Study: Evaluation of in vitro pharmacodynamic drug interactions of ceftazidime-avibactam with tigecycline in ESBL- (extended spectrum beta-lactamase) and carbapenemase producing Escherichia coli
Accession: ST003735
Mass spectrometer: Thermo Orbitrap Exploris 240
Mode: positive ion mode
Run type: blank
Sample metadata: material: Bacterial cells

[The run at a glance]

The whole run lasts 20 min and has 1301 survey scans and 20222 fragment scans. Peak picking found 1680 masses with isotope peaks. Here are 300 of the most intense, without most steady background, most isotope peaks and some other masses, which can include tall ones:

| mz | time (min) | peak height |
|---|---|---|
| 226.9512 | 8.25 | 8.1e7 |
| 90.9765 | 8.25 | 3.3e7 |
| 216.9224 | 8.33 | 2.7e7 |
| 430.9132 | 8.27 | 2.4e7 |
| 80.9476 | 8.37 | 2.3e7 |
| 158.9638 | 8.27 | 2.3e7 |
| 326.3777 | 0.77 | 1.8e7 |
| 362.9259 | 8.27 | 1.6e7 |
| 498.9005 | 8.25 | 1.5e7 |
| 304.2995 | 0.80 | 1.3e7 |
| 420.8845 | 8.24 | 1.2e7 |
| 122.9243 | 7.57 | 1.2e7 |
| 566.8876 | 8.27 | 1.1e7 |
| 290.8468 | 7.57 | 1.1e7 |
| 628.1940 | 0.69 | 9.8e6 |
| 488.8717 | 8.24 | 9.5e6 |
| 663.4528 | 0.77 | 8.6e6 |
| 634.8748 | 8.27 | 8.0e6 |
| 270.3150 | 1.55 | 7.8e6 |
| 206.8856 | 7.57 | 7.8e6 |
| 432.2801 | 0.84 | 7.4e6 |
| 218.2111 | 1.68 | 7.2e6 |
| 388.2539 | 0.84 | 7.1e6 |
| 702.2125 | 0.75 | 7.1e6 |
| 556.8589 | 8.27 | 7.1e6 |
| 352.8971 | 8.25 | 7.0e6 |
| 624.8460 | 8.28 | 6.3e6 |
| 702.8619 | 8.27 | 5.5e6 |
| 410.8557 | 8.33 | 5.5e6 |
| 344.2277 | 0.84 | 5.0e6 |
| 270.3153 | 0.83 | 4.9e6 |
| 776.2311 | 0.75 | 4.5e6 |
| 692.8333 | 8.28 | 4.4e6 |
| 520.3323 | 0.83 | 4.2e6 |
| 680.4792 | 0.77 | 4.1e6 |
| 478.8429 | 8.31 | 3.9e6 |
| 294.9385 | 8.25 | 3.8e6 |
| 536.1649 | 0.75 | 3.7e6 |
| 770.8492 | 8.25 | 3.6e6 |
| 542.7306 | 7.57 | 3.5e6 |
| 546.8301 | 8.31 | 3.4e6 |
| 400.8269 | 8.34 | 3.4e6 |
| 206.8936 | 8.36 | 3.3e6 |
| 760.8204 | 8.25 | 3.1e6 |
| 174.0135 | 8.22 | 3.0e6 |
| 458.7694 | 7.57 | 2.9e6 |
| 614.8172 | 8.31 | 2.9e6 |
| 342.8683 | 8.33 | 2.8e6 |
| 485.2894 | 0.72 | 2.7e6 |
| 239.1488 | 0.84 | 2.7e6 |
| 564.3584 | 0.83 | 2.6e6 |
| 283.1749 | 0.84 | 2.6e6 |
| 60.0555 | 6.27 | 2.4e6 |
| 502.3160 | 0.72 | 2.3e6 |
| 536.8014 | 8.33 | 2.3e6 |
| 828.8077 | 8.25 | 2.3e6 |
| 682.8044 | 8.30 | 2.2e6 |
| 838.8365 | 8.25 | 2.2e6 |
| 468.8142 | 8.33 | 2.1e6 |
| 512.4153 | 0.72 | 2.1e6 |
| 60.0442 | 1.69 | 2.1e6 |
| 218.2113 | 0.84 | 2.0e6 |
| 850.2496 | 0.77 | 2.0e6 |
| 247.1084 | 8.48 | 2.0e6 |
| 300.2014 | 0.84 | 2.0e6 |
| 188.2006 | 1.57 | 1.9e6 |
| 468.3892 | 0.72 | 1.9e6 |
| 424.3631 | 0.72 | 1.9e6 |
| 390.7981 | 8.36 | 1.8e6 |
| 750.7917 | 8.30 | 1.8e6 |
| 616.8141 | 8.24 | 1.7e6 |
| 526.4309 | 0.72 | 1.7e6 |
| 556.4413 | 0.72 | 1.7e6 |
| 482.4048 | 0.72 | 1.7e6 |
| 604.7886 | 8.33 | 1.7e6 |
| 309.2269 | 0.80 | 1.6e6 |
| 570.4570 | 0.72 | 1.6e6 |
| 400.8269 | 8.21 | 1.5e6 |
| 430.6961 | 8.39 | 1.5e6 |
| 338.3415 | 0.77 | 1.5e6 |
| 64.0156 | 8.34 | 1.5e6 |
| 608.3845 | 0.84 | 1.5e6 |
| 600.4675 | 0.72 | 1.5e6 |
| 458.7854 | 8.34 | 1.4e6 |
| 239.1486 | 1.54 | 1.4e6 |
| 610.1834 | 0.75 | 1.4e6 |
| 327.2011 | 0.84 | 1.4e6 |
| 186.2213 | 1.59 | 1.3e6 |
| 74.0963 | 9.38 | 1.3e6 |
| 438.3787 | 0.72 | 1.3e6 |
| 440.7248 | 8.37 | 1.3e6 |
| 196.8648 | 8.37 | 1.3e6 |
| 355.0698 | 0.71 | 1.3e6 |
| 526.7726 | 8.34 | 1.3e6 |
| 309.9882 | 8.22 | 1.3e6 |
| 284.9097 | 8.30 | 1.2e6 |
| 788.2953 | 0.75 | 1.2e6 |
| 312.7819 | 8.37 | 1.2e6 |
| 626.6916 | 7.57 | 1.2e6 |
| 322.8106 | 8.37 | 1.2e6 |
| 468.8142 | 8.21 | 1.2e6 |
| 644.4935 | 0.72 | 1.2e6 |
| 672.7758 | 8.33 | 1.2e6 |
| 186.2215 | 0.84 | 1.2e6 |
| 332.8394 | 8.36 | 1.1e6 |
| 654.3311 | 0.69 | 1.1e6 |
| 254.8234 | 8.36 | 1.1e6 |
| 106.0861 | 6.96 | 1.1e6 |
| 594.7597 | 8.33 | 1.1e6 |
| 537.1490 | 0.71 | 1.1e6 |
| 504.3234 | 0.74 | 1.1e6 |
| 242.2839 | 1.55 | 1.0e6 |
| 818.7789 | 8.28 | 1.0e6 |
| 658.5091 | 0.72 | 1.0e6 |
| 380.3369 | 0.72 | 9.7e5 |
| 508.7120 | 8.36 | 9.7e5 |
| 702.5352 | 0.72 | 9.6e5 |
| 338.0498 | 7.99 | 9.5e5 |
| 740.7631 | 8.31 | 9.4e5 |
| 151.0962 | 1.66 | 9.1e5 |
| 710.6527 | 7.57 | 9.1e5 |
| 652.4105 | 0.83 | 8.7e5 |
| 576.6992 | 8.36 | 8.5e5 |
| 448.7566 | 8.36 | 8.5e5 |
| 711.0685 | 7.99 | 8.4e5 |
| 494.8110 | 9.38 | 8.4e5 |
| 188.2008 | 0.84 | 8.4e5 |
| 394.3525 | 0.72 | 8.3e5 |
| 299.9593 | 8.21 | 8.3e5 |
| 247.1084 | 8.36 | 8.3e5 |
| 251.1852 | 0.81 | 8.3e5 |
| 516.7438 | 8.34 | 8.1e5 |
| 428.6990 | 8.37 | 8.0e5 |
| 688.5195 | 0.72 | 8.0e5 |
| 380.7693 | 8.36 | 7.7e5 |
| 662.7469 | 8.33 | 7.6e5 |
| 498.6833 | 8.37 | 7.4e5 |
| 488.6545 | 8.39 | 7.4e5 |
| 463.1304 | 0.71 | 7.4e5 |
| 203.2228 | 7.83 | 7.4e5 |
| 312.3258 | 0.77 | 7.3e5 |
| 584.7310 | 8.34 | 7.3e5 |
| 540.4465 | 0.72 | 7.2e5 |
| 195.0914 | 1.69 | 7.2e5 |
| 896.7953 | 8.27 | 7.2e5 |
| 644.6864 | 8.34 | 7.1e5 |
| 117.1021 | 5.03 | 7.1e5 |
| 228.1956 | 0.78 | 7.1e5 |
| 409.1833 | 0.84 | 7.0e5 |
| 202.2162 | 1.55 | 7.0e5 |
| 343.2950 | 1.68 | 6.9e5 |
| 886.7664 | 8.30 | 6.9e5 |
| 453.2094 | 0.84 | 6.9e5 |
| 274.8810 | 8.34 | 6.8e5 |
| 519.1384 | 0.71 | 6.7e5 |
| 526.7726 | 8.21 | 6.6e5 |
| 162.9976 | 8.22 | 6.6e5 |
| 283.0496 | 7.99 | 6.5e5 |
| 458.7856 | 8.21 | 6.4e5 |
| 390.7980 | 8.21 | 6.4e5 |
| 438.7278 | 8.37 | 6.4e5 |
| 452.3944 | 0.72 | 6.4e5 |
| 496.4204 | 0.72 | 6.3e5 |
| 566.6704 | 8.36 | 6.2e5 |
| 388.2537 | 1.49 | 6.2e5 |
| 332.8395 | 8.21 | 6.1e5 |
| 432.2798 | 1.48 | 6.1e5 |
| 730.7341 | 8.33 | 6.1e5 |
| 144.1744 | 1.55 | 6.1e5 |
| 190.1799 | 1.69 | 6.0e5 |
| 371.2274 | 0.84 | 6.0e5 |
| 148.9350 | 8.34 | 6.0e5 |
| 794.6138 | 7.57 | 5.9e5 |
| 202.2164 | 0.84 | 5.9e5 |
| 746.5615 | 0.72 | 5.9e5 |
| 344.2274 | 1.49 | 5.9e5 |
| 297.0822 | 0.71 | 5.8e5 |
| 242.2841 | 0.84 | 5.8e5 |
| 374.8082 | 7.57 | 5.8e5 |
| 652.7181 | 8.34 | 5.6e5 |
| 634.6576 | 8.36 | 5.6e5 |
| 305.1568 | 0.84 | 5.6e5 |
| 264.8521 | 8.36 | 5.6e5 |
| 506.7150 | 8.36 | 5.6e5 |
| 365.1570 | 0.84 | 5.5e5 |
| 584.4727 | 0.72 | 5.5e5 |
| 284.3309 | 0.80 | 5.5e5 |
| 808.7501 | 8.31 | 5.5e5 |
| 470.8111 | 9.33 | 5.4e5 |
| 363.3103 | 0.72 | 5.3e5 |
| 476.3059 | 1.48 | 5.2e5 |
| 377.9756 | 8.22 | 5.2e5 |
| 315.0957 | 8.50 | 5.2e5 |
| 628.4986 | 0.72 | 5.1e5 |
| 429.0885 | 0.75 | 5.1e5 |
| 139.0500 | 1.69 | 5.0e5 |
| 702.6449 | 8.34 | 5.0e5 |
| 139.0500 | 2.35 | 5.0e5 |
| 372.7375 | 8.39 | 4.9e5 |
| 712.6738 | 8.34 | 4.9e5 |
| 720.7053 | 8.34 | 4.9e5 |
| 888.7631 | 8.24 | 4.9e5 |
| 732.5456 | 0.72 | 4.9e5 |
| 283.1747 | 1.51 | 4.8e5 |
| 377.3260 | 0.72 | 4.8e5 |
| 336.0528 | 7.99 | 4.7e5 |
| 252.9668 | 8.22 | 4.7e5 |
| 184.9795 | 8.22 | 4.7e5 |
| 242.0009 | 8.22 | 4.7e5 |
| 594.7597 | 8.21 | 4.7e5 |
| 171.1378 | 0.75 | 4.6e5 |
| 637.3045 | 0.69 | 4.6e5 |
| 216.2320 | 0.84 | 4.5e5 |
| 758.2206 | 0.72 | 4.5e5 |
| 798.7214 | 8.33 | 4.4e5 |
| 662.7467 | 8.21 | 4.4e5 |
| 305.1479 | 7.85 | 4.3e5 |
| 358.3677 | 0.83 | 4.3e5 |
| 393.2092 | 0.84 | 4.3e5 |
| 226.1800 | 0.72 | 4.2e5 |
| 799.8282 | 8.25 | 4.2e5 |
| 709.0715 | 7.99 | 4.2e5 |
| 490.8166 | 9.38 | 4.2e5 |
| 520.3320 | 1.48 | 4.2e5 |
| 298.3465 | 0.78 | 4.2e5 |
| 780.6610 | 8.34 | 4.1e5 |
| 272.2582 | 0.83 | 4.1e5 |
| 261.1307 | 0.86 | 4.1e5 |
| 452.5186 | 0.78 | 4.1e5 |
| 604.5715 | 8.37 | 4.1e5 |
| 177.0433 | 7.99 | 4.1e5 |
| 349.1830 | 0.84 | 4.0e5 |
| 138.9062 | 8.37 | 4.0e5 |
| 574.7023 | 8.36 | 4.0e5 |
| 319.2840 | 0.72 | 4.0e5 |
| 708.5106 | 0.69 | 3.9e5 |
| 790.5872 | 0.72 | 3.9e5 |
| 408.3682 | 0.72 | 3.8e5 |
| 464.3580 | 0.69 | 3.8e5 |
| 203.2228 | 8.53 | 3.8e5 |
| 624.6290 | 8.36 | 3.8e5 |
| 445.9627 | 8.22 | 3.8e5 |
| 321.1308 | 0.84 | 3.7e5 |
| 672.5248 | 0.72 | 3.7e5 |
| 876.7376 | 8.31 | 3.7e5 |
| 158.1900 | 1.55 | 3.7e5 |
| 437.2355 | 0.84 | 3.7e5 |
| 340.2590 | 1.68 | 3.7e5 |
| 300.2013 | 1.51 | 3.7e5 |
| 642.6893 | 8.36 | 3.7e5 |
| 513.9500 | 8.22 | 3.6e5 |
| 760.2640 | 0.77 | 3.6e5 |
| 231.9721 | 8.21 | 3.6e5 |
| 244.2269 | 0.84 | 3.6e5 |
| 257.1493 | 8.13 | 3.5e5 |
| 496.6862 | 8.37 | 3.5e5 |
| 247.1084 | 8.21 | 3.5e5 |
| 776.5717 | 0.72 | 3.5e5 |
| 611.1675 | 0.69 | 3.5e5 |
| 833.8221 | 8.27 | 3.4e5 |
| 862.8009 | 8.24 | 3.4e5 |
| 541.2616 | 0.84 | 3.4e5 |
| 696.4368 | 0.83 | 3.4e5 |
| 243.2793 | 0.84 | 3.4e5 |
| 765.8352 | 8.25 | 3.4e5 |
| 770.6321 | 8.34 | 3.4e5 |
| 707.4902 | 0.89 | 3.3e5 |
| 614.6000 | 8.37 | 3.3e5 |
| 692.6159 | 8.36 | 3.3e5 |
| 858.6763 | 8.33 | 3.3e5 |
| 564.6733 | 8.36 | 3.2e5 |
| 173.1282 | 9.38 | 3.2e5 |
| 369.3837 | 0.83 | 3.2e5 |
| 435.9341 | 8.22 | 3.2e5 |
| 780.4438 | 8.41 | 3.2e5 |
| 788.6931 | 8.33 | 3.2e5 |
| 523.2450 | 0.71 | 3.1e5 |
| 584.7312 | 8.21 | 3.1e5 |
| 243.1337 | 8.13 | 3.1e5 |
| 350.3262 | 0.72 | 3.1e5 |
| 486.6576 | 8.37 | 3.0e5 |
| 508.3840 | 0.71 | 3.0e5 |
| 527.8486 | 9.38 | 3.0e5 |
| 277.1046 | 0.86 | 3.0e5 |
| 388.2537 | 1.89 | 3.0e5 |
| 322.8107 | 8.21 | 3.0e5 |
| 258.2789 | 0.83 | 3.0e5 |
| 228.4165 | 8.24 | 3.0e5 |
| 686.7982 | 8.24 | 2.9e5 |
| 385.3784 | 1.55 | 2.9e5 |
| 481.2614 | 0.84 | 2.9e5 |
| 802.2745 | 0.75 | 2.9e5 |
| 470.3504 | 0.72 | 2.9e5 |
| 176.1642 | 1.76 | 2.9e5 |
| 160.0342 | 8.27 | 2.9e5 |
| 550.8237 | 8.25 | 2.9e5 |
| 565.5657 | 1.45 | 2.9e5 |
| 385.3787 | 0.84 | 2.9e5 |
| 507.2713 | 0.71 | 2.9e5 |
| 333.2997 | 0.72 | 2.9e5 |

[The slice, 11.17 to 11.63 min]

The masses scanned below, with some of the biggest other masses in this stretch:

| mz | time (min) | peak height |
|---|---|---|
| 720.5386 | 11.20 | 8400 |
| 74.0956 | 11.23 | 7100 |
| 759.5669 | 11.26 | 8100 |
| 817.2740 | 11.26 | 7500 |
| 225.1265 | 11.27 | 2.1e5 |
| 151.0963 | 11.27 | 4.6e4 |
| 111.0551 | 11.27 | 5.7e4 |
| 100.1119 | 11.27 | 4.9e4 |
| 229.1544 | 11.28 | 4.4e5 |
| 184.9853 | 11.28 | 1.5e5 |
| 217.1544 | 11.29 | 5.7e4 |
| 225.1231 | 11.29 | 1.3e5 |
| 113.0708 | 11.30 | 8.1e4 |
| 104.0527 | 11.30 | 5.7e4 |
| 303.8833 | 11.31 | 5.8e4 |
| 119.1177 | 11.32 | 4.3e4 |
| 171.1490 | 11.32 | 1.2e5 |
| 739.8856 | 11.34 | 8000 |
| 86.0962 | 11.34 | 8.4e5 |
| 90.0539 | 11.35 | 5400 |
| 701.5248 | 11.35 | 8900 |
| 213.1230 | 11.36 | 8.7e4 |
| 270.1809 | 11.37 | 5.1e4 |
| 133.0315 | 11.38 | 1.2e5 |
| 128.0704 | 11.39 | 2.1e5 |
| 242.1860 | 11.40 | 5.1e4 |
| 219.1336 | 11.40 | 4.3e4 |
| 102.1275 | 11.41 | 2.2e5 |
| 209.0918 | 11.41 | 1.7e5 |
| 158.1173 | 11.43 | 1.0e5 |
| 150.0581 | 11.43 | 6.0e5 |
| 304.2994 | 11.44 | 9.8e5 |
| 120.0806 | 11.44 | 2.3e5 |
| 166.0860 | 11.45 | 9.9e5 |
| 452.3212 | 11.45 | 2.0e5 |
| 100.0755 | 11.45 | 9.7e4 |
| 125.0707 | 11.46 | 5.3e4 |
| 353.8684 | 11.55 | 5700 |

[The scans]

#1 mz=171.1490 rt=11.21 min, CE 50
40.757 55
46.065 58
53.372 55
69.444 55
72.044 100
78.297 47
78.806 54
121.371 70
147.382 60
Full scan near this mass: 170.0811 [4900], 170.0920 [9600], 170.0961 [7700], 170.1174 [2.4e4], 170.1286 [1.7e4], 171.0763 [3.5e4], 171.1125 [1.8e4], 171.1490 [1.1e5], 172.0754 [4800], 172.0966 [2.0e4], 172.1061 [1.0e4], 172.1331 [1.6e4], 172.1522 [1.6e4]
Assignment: Ion formula C9H19N2O+; adduct and structure open. This scan alone may not settle the call. Some main peaks are unassigned, so the spectrum may be mixed.

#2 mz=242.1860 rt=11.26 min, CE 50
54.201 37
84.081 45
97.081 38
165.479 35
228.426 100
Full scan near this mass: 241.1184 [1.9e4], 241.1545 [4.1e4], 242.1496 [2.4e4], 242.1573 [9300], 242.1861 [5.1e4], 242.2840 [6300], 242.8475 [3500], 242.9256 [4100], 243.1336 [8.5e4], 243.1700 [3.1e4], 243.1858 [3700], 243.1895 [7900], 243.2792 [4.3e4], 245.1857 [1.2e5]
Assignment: Ion formula C12H24N3O2+; adduct and structure open. This scan alone may not settle the call. Some main peaks are unassigned, so the spectrum may be mixed.

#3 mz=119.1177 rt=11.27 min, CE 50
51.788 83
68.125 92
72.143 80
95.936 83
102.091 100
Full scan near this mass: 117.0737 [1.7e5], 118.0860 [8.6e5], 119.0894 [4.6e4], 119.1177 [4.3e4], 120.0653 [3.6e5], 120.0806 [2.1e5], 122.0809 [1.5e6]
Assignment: Ion formula C5H15N2O+; adduct and structure open. This scan alone may not settle the call. Some main peaks are unassigned, so the spectrum may be mixed. The spectrum may be mixed.

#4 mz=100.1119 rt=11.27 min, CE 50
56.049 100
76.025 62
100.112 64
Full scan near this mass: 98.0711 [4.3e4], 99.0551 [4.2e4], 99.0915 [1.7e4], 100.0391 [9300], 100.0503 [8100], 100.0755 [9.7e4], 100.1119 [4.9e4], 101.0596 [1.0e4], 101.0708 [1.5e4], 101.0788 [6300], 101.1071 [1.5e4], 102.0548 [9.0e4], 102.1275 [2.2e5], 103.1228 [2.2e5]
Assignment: Ion C6H14N+, likely [M+H]+ of C6H13N; structure open. This scan alone may not settle the call. The spectrum may be mixed.
Possible structures for C6H13N [M+H]+ (probability):
  19% Cyclohexylamine, NC1CCCCC1
  8% 4-Methylpiperidine, CC1CCNCC1
  3% Hexamethyleneimine, C1CCCNCC1
  70% something else
Assigned peaks:
  100.112 C6H14N+ (precursor)
  56.049 C3H6N+ (C3H8 lost)

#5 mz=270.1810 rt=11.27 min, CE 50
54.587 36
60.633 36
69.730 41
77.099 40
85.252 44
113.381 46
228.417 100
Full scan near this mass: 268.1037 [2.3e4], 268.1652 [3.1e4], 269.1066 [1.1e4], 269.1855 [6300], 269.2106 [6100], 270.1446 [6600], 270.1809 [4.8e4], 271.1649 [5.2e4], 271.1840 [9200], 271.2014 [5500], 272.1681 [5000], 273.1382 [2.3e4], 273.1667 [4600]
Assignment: Ion formula C13H24N3O3+; adduct and structure open. This scan alone may not settle the call. Some main peaks are unassigned, so the spectrum may be mixed.

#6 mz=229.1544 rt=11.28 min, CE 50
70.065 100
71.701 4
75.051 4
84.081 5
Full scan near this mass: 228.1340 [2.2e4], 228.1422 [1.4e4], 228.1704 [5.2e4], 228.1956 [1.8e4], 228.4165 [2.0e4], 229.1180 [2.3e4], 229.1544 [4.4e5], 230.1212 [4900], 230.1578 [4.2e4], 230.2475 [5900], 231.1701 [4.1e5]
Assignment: Ion formula C11H21N2O3+; adduct and structure open.
Assigned peaks:
  84.081 C5H10N+
  70.065 C4H8N+

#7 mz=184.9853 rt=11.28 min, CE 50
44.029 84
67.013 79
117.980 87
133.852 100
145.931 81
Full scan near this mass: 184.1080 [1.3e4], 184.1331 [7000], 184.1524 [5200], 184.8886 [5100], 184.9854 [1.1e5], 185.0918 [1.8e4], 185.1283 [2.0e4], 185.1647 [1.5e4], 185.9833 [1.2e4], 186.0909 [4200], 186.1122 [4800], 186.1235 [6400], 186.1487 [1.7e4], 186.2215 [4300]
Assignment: Likely inorganic or metal-containing ion.

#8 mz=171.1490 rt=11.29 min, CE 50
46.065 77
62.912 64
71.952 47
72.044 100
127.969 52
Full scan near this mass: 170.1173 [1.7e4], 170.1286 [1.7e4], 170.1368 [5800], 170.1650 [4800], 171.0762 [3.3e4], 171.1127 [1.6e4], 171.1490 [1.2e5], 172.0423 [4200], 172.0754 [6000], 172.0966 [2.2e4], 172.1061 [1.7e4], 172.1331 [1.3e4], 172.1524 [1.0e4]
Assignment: Ion C9H19N2O+, likely [M+H]+ of C9H18N2O; structure open.
Assigned peaks:
  72.044 C3H6NO+ (C6H13N lost)
  46.065 C2H8N+

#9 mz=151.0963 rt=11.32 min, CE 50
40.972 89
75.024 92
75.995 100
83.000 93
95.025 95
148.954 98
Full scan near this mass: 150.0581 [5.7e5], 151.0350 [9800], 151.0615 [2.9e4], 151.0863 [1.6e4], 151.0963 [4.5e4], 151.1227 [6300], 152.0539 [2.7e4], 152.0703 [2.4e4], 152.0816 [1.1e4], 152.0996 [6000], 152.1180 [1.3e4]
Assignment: Ion formula probably C6H15O4+. Some main peaks are unassigned, so the spectrum may be mixed. The spectrum may be mixed.

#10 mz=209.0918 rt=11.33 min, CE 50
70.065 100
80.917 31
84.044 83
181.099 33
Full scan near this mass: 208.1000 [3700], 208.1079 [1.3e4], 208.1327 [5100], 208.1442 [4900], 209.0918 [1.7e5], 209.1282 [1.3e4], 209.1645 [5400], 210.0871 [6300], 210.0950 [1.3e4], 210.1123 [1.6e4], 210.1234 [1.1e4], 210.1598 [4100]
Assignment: Ion formula C10H13N2O3+; adduct and structure open. Class: Carboxylic acids and derivatives.
Assigned peaks:
  84.044 C4H6NO+
  70.065 C4H8N+

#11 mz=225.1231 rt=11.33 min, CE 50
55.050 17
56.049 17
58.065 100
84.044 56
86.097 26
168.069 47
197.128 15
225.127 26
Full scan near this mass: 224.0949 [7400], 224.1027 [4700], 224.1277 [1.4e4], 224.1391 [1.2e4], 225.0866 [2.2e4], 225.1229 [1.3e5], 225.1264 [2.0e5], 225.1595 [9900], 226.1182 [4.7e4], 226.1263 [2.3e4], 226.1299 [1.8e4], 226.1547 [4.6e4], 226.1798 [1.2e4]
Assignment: Ion formula C11H17N2O3+; adduct and structure open.
Assigned peaks:
  197.128 C10H17N2O2+ (CO lost)
  86.097 C5H12N+
  84.044 C4H6NO+
  58.065 C3H8N+
  56.049 C3H6N+

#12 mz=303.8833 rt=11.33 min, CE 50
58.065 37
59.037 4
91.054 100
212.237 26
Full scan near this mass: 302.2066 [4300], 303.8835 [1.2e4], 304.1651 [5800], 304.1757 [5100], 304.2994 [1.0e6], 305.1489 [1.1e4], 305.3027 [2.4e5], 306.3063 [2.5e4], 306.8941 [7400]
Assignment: No confident formula. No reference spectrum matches. The spectrum may be mixed.

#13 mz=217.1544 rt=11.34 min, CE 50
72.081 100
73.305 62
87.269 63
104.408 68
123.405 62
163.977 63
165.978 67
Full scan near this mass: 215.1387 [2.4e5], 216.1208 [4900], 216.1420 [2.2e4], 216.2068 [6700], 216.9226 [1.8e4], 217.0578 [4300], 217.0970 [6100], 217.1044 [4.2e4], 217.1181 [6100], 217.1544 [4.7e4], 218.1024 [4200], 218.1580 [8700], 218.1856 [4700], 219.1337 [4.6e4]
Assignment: Ion formula C10H21N2O3+; adduct and structure open. This scan alone may not settle the call. Some main peaks are unassigned, so the spectrum may be mixed. The spectrum may be mixed.

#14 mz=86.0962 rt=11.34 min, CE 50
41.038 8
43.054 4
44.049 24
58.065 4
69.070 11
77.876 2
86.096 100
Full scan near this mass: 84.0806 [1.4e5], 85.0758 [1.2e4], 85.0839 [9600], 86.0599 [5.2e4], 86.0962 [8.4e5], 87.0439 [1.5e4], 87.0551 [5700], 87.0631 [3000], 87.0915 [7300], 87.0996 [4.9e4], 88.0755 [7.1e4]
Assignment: Ion formula C5H12N+; adduct and structure open. May be an in-source fragment.
Assigned peaks:
  86.096 C5H12N+ (precursor)
  69.070 C5H9+ (NH3 lost)
  58.065 C3H8N+ (C2H4 lost)
  44.049 C2H6N+ (C3H6 lost)
  43.054 C3H7+ (C2H5N lost)
  41.038 C3H5+ (C2H7N lost)

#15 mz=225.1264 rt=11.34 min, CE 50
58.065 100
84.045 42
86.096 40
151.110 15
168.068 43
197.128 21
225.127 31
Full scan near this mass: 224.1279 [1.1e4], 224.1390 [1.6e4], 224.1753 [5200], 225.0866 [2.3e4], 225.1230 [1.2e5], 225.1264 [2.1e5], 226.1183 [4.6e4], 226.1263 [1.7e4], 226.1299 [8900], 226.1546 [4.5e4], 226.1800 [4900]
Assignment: Ion formula C8H21N2O3S+; adduct and structure open.
Assigned peaks:
  225.127 C8H21N2O3S+ (precursor)
  168.068 C5H14NO3S+ (C3H7N lost)
  86.096 C5H12N+
  84.045 C4H6NO+
  58.065 C3H8N+

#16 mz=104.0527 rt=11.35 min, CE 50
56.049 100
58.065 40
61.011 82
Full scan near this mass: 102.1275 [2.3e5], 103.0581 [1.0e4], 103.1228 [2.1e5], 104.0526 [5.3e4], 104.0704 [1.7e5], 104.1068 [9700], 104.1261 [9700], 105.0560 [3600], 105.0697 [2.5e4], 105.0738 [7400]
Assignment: Ion formula C4H10NS+; adduct and structure open. May be an in-source fragment.
Assigned peaks:
  61.011 C2H5S+ (C2H5N lost)
  58.065 C3H8N+ (CH2S lost)
  56.049 C3H6N+ (CH4S lost)

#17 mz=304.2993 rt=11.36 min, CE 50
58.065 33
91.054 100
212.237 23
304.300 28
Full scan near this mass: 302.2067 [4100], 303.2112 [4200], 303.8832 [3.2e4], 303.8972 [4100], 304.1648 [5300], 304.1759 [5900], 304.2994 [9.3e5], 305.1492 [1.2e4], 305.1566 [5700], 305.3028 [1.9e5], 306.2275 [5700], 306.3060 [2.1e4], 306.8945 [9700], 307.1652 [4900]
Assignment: [M]+ of C21H38N: Benzododecinium, CCCCCCCCCCCC[N+](C)(C)Cc1ccccc1, or an isomer much like it.
Assigned peaks:
  304.300 C21H38N+ (precursor)
  212.237 C14H30N+ (C7H8 lost)
  91.054 C7H7+
  58.065 C3H8N+

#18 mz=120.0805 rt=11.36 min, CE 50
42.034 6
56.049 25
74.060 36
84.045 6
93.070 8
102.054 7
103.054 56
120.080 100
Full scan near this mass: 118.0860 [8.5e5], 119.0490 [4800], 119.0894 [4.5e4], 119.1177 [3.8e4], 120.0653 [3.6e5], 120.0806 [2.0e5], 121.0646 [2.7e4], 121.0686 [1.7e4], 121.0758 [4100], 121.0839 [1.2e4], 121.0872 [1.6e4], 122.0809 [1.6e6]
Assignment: Ion formula C8H10N+; adduct and structure open. May be an in-source fragment.
Assigned peaks:
  120.080 C8H10N+ (precursor)
  103.054 C8H7+ (NH3 lost)
  93.070 C7H9+ (HCN lost)
  56.049 C3H6N+ (C5H4 lost)
  42.034 C2H4N+ (C6H6 lost)

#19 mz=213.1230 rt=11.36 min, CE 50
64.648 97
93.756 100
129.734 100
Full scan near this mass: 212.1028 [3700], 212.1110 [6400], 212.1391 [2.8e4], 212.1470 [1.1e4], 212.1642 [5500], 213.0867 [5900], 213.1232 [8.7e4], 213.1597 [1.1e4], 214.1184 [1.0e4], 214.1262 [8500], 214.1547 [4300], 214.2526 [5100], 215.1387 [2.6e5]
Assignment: Ion formula C10H17N2O3+; adduct and structure open. This scan alone may not settle the call. Some main peaks are unassigned, so the spectrum may be mixed.

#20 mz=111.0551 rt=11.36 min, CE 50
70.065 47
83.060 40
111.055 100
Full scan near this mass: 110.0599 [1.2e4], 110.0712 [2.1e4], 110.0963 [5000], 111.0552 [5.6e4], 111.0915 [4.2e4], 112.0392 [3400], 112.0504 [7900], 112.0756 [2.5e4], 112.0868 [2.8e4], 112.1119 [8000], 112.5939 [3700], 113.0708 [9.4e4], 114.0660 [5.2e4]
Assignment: Ion formula C5H7N2O+; adduct and structure open.

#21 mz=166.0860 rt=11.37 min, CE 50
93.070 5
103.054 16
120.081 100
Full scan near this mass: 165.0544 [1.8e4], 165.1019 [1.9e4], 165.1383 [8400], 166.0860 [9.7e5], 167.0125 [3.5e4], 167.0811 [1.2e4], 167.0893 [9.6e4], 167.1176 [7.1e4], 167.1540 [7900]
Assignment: Phenylalanine, NC(Cc1ccccc1)C(=O)O; C9H11NO2, [M+H]+. No standard was run. Class: Carboxylic acids and derivatives.
Possible structures for C9H11NO2 [M+H]+ (probability):
  95% Phenylalanine, NC(Cc1ccccc1)C(=O)O
  5% something else
Assigned peaks:
  120.081 C8H10N+ phenylalanine immonium
  103.054 C8H7+ (CH5NO2 lost)
  93.070 C7H9+ from *Cc1ccccc1

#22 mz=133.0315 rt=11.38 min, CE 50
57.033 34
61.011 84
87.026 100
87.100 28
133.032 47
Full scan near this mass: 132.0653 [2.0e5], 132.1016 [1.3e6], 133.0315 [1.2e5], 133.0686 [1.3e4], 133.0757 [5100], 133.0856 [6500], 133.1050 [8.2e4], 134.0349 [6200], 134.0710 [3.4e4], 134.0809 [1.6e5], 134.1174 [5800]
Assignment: Ion formula C5H9O2S+; adduct and structure open.
Assigned peaks:
  133.032 C5H9O2S+ (precursor)
  87.026 C4H7S+ (CH2O2 lost)
  61.011 C2H5S+ (C3H4O2 lost)
  57.033 C3H5O+ (C2H4OS lost)

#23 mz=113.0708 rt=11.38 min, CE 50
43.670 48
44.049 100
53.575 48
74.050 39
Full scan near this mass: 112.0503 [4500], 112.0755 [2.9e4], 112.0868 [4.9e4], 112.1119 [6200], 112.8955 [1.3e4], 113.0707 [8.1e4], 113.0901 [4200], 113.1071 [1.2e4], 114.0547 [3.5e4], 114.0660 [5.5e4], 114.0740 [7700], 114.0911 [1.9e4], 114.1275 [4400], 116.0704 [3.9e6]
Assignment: Ion formula C5H9N2O+; adduct and structure open. This scan alone may not settle the call.

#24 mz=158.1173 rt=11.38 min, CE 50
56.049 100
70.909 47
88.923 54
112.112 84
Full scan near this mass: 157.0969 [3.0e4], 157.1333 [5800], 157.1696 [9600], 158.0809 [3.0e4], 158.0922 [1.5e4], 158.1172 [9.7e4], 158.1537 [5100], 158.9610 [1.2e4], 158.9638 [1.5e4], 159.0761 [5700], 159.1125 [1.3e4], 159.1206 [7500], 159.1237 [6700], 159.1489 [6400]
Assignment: Ion formula C8H16NO2+; adduct and structure open. Class: Carboxylic acids and derivatives.
Assigned peaks:
  112.112 C7H14N+ (CH2O2 lost)
  56.049 C3H6N+

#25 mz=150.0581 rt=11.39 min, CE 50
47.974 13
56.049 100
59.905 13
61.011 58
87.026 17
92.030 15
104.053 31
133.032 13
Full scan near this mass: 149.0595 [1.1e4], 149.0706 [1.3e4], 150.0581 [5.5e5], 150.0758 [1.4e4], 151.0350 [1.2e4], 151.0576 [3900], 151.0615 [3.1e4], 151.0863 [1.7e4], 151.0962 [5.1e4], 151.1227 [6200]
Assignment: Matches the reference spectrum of Methionine. Formula C5H11NO2S, ion [M+H]+, structure O=C(O)C(N)CCSC.
Assigned peaks:
  133.032 C5H9O2S+ (NH3 lost)
  104.053 C4H10NS+ (CH2O2 lost)
  87.026 C4H7S+ (CH5NO2 lost)
  61.011 C2H5S+ (C3H7NO2 lost)
  56.049 C3H6N+ (C2H6O2S lost)

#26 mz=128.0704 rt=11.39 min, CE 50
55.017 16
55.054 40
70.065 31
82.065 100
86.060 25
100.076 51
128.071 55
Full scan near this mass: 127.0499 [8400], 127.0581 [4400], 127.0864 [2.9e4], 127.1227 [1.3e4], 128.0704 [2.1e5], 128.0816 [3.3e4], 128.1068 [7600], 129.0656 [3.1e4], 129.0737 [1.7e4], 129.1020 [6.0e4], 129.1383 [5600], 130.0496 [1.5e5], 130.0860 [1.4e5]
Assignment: Ion formula C6H10NO2+; adduct and structure open.
Assigned peaks:
  128.071 C6H10NO2+ (precursor)
  100.076 C5H10NO+ (CO lost)
  86.060 C4H8NO+ (C2H2O lost)
  82.065 C5H8N+ (CH2O2 lost)
  70.065 C4H8N+ (C2H2O2 lost)
  55.054 C4H7+ (C2H3NO2 lost)
  55.017 C3H3O+ (C3H7NO lost)

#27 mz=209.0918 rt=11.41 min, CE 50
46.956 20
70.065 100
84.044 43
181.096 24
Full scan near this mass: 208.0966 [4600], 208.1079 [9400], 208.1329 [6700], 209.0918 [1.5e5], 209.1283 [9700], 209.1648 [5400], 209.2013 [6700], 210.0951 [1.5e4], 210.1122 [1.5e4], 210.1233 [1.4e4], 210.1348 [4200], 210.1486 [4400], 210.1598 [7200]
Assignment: Ion formula C10H13N2O3+; adduct and structure open.
Possible structures (probability):
  21% 1,7-diazatricyclo[7.3.0.03,7]dodecane-2,6,8-trione, O=C1C2CCC(=O)N2C(=O)C2CCCN12 as [M+H]+
  10% Cyclo(Pro-Glu), O=C(O)CCC1NC(=O)C2CCCN2C1=O as [M+H-H2O]+
  6% PyroGlu-Pro, O=C1CCC(C(=O)N2CCCC2C(=O)O)N1 as [M+H-H2O]+
  63% something else
Assigned peaks:
  181.096 C9H13N2O2+ (CO lost)
  84.044 C4H6NO+
  70.065 C4H8N+

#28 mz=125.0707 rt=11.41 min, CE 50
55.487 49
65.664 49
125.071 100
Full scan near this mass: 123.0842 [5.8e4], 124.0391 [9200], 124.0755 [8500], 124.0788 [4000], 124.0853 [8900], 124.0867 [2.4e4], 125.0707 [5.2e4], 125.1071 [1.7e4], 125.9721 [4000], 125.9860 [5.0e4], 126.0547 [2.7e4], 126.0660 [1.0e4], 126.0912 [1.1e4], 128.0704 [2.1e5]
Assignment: Ion formula probably C6H9N2O+. Another ion of the same compound would help confirm this.

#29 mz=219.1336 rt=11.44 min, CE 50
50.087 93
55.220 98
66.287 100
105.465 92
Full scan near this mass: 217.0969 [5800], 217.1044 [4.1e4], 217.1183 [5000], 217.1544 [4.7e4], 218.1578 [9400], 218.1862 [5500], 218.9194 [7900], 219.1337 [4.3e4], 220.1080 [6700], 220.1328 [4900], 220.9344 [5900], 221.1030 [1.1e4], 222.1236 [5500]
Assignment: Ion formula C9H19N2O4+; adduct and structure open. This scan alone may not settle the call. Some main peaks are unassigned, so the spectrum may be mixed.

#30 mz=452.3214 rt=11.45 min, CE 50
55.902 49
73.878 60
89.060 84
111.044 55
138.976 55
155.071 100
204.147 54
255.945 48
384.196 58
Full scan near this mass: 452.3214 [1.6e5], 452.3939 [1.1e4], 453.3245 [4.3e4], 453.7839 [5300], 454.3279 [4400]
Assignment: Ion formula probably C22H46NO8+. Some main peaks are unassigned, so the spectrum may be mixed.

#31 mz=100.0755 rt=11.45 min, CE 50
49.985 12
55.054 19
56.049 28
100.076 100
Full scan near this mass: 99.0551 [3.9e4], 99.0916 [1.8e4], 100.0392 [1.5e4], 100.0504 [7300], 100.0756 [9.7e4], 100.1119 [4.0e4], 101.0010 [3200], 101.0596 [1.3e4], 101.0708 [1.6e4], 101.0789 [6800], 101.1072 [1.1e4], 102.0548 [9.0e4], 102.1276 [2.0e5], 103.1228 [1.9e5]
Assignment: Ion formula C5H10NO+; adduct and structure open.
Assigned peaks:
  100.076 C5H10NO+ (precursor)
  56.049 C3H6N+ (C2H4O lost)
  55.054 C4H7+ (CH3NO lost)

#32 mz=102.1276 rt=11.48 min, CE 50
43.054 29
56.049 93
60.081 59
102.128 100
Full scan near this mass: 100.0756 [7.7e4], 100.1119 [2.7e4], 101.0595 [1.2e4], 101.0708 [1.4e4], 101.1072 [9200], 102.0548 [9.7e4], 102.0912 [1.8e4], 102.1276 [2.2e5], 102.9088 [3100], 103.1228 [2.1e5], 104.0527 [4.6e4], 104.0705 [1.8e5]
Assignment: Ion formula C6H16N+; adduct and structure open.

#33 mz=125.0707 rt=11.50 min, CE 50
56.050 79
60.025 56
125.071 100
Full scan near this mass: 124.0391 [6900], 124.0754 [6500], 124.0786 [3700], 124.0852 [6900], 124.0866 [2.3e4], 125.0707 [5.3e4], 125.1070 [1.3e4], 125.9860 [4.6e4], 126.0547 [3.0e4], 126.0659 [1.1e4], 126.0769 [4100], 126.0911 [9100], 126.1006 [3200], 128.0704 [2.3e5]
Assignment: Ion formula C6H9N2O+; adduct and structure open. Another ion of the same compound would help confirm this.
Assigned peaks:
  125.071 C6H9N2O+ (precursor)
  56.050 C3H6N+ (C3H3NO lost)

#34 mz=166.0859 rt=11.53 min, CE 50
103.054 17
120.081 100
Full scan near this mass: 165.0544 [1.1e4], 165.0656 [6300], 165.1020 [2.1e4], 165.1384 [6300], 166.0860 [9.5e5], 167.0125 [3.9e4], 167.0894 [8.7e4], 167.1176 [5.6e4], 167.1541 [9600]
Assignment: Ion C9H12NO2+, likely [M+H]+ of C9H11NO2; structure open.
Possible structures for C9H11NO2 [M+H]+ (probability):
  26% Phenylalanine, NC(Cc1ccccc1)C(=O)O
  3% Atrolactamide, CC(O)(C(N)=O)c1ccccc1
  71% something else
Assigned peaks:
  120.081 C8H10N+ (CH2O2 lost)
  103.054 C8H7+ (CH5NO2 lost)

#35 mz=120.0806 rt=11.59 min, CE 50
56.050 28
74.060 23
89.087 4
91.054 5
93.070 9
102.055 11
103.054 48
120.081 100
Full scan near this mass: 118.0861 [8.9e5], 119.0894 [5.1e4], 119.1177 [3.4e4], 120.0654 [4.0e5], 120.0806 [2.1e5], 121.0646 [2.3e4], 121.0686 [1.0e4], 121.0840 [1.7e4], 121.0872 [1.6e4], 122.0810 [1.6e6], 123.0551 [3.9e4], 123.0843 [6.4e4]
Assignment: Ion formula C8H10N+; adduct and structure open. May be an in-source fragment.
Assigned peaks:
  120.081 C8H10N+ (precursor)
  103.054 C8H7+ (NH3 lost)
  93.070 C7H9+ (HCN lost)
  91.054 C7H7+ (CH3N lost)
  56.050 C3H6N+ (C5H4 lost)

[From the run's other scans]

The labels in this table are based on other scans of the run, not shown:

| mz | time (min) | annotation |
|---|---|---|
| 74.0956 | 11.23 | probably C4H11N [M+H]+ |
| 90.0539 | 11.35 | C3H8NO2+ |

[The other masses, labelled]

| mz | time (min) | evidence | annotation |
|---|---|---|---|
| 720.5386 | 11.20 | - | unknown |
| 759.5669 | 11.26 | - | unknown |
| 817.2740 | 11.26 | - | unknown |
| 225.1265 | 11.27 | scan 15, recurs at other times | C8H21N2O3S+ (perhaps background, or a peak's tail) |
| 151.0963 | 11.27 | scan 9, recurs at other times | tentatively C6H15O4+ (the spectrum may be mixed) (perhaps background, or a peak's tail) |
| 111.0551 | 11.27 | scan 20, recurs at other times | probably C5H7N2O+ (perhaps background, or a peak's tail) |
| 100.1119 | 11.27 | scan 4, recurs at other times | probably C6H13N [M+H]+ (the spectrum may be mixed) (perhaps background, or a peak's tail) |
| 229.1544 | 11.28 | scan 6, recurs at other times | C11H21N2O3+ (perhaps background, or a peak's tail) |
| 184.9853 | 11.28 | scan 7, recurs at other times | probably an inorganic or metal-containing ion (perhaps background, or a peak's tail) |
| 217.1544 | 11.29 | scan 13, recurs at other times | probably C10H21N2O3+ (the spectrum may be mixed) (perhaps background, or a peak's tail) |
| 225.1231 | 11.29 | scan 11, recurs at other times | C11H17N2O3+ (perhaps background, or a peak's tail) |
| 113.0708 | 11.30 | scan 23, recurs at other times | probably C5H9N2O+ (perhaps background, or a peak's tail) |
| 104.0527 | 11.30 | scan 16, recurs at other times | C4H10NS+ (perhaps background, or a peak's tail) |
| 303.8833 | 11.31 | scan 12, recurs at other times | unknown (perhaps background, or a peak's tail) |
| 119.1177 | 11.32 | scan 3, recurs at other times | probably C5H15N2O+ (the spectrum may be mixed) (perhaps background, or a peak's tail) |
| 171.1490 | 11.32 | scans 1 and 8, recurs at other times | probably C9H18N2O [M+H]+ (perhaps background, or a peak's tail) |
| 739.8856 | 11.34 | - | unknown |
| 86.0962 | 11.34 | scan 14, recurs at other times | C5H12N+ (perhaps background, or a peak's tail) |
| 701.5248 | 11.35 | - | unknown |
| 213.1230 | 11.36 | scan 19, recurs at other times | probably C10H17N2O3+ (the spectrum may be mixed) (perhaps background, or a peak's tail) |
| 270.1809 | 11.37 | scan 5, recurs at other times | probably C13H24N3O3+ (the spectrum may be mixed) (perhaps background, or a peak's tail) |
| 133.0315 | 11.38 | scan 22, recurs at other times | C5H9O2S+ (perhaps background, or a peak's tail) |
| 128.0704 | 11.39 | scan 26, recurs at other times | C6H10NO2+ (perhaps background, or a peak's tail) |
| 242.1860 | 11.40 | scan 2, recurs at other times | probably C12H24N3O2+ (the spectrum may be mixed) (perhaps background, or a peak's tail) |
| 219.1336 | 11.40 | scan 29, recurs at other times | probably C9H19N2O4+ (the spectrum may be mixed) (perhaps background, or a peak's tail) |
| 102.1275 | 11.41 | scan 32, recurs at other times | probably C6H16N+ (perhaps background, or a peak's tail) |
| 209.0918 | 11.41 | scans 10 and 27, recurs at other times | C10H13N2O3+ (perhaps background, or a peak's tail) |
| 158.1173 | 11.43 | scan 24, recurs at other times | C8H16NO2+ (perhaps background, or a peak's tail) |
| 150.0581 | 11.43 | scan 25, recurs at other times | putatively Methionine, C5H11NO2S [M+H]+ (perhaps background, or a peak's tail) |
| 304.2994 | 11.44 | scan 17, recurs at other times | Benzododecinium or an isomer, C21H38N [M]+, usually a lab contaminant (perhaps background, or a peak's tail) |
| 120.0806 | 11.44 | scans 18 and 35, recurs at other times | C8H10N+ (perhaps background, or a peak's tail) |
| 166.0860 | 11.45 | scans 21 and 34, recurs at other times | Phenylalanine, C9H11NO2 [M+H]+ (perhaps background, or a peak's tail) |
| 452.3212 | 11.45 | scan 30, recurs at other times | tentatively C22H46NO8+ (the spectrum may be mixed) (perhaps background, or a peak's tail) |
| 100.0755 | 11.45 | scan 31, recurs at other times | C5H10NO+ (perhaps background, or a peak's tail) |
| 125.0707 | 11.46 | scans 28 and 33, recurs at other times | tentatively C6H9N2O+ (perhaps background, or a peak's tail) |
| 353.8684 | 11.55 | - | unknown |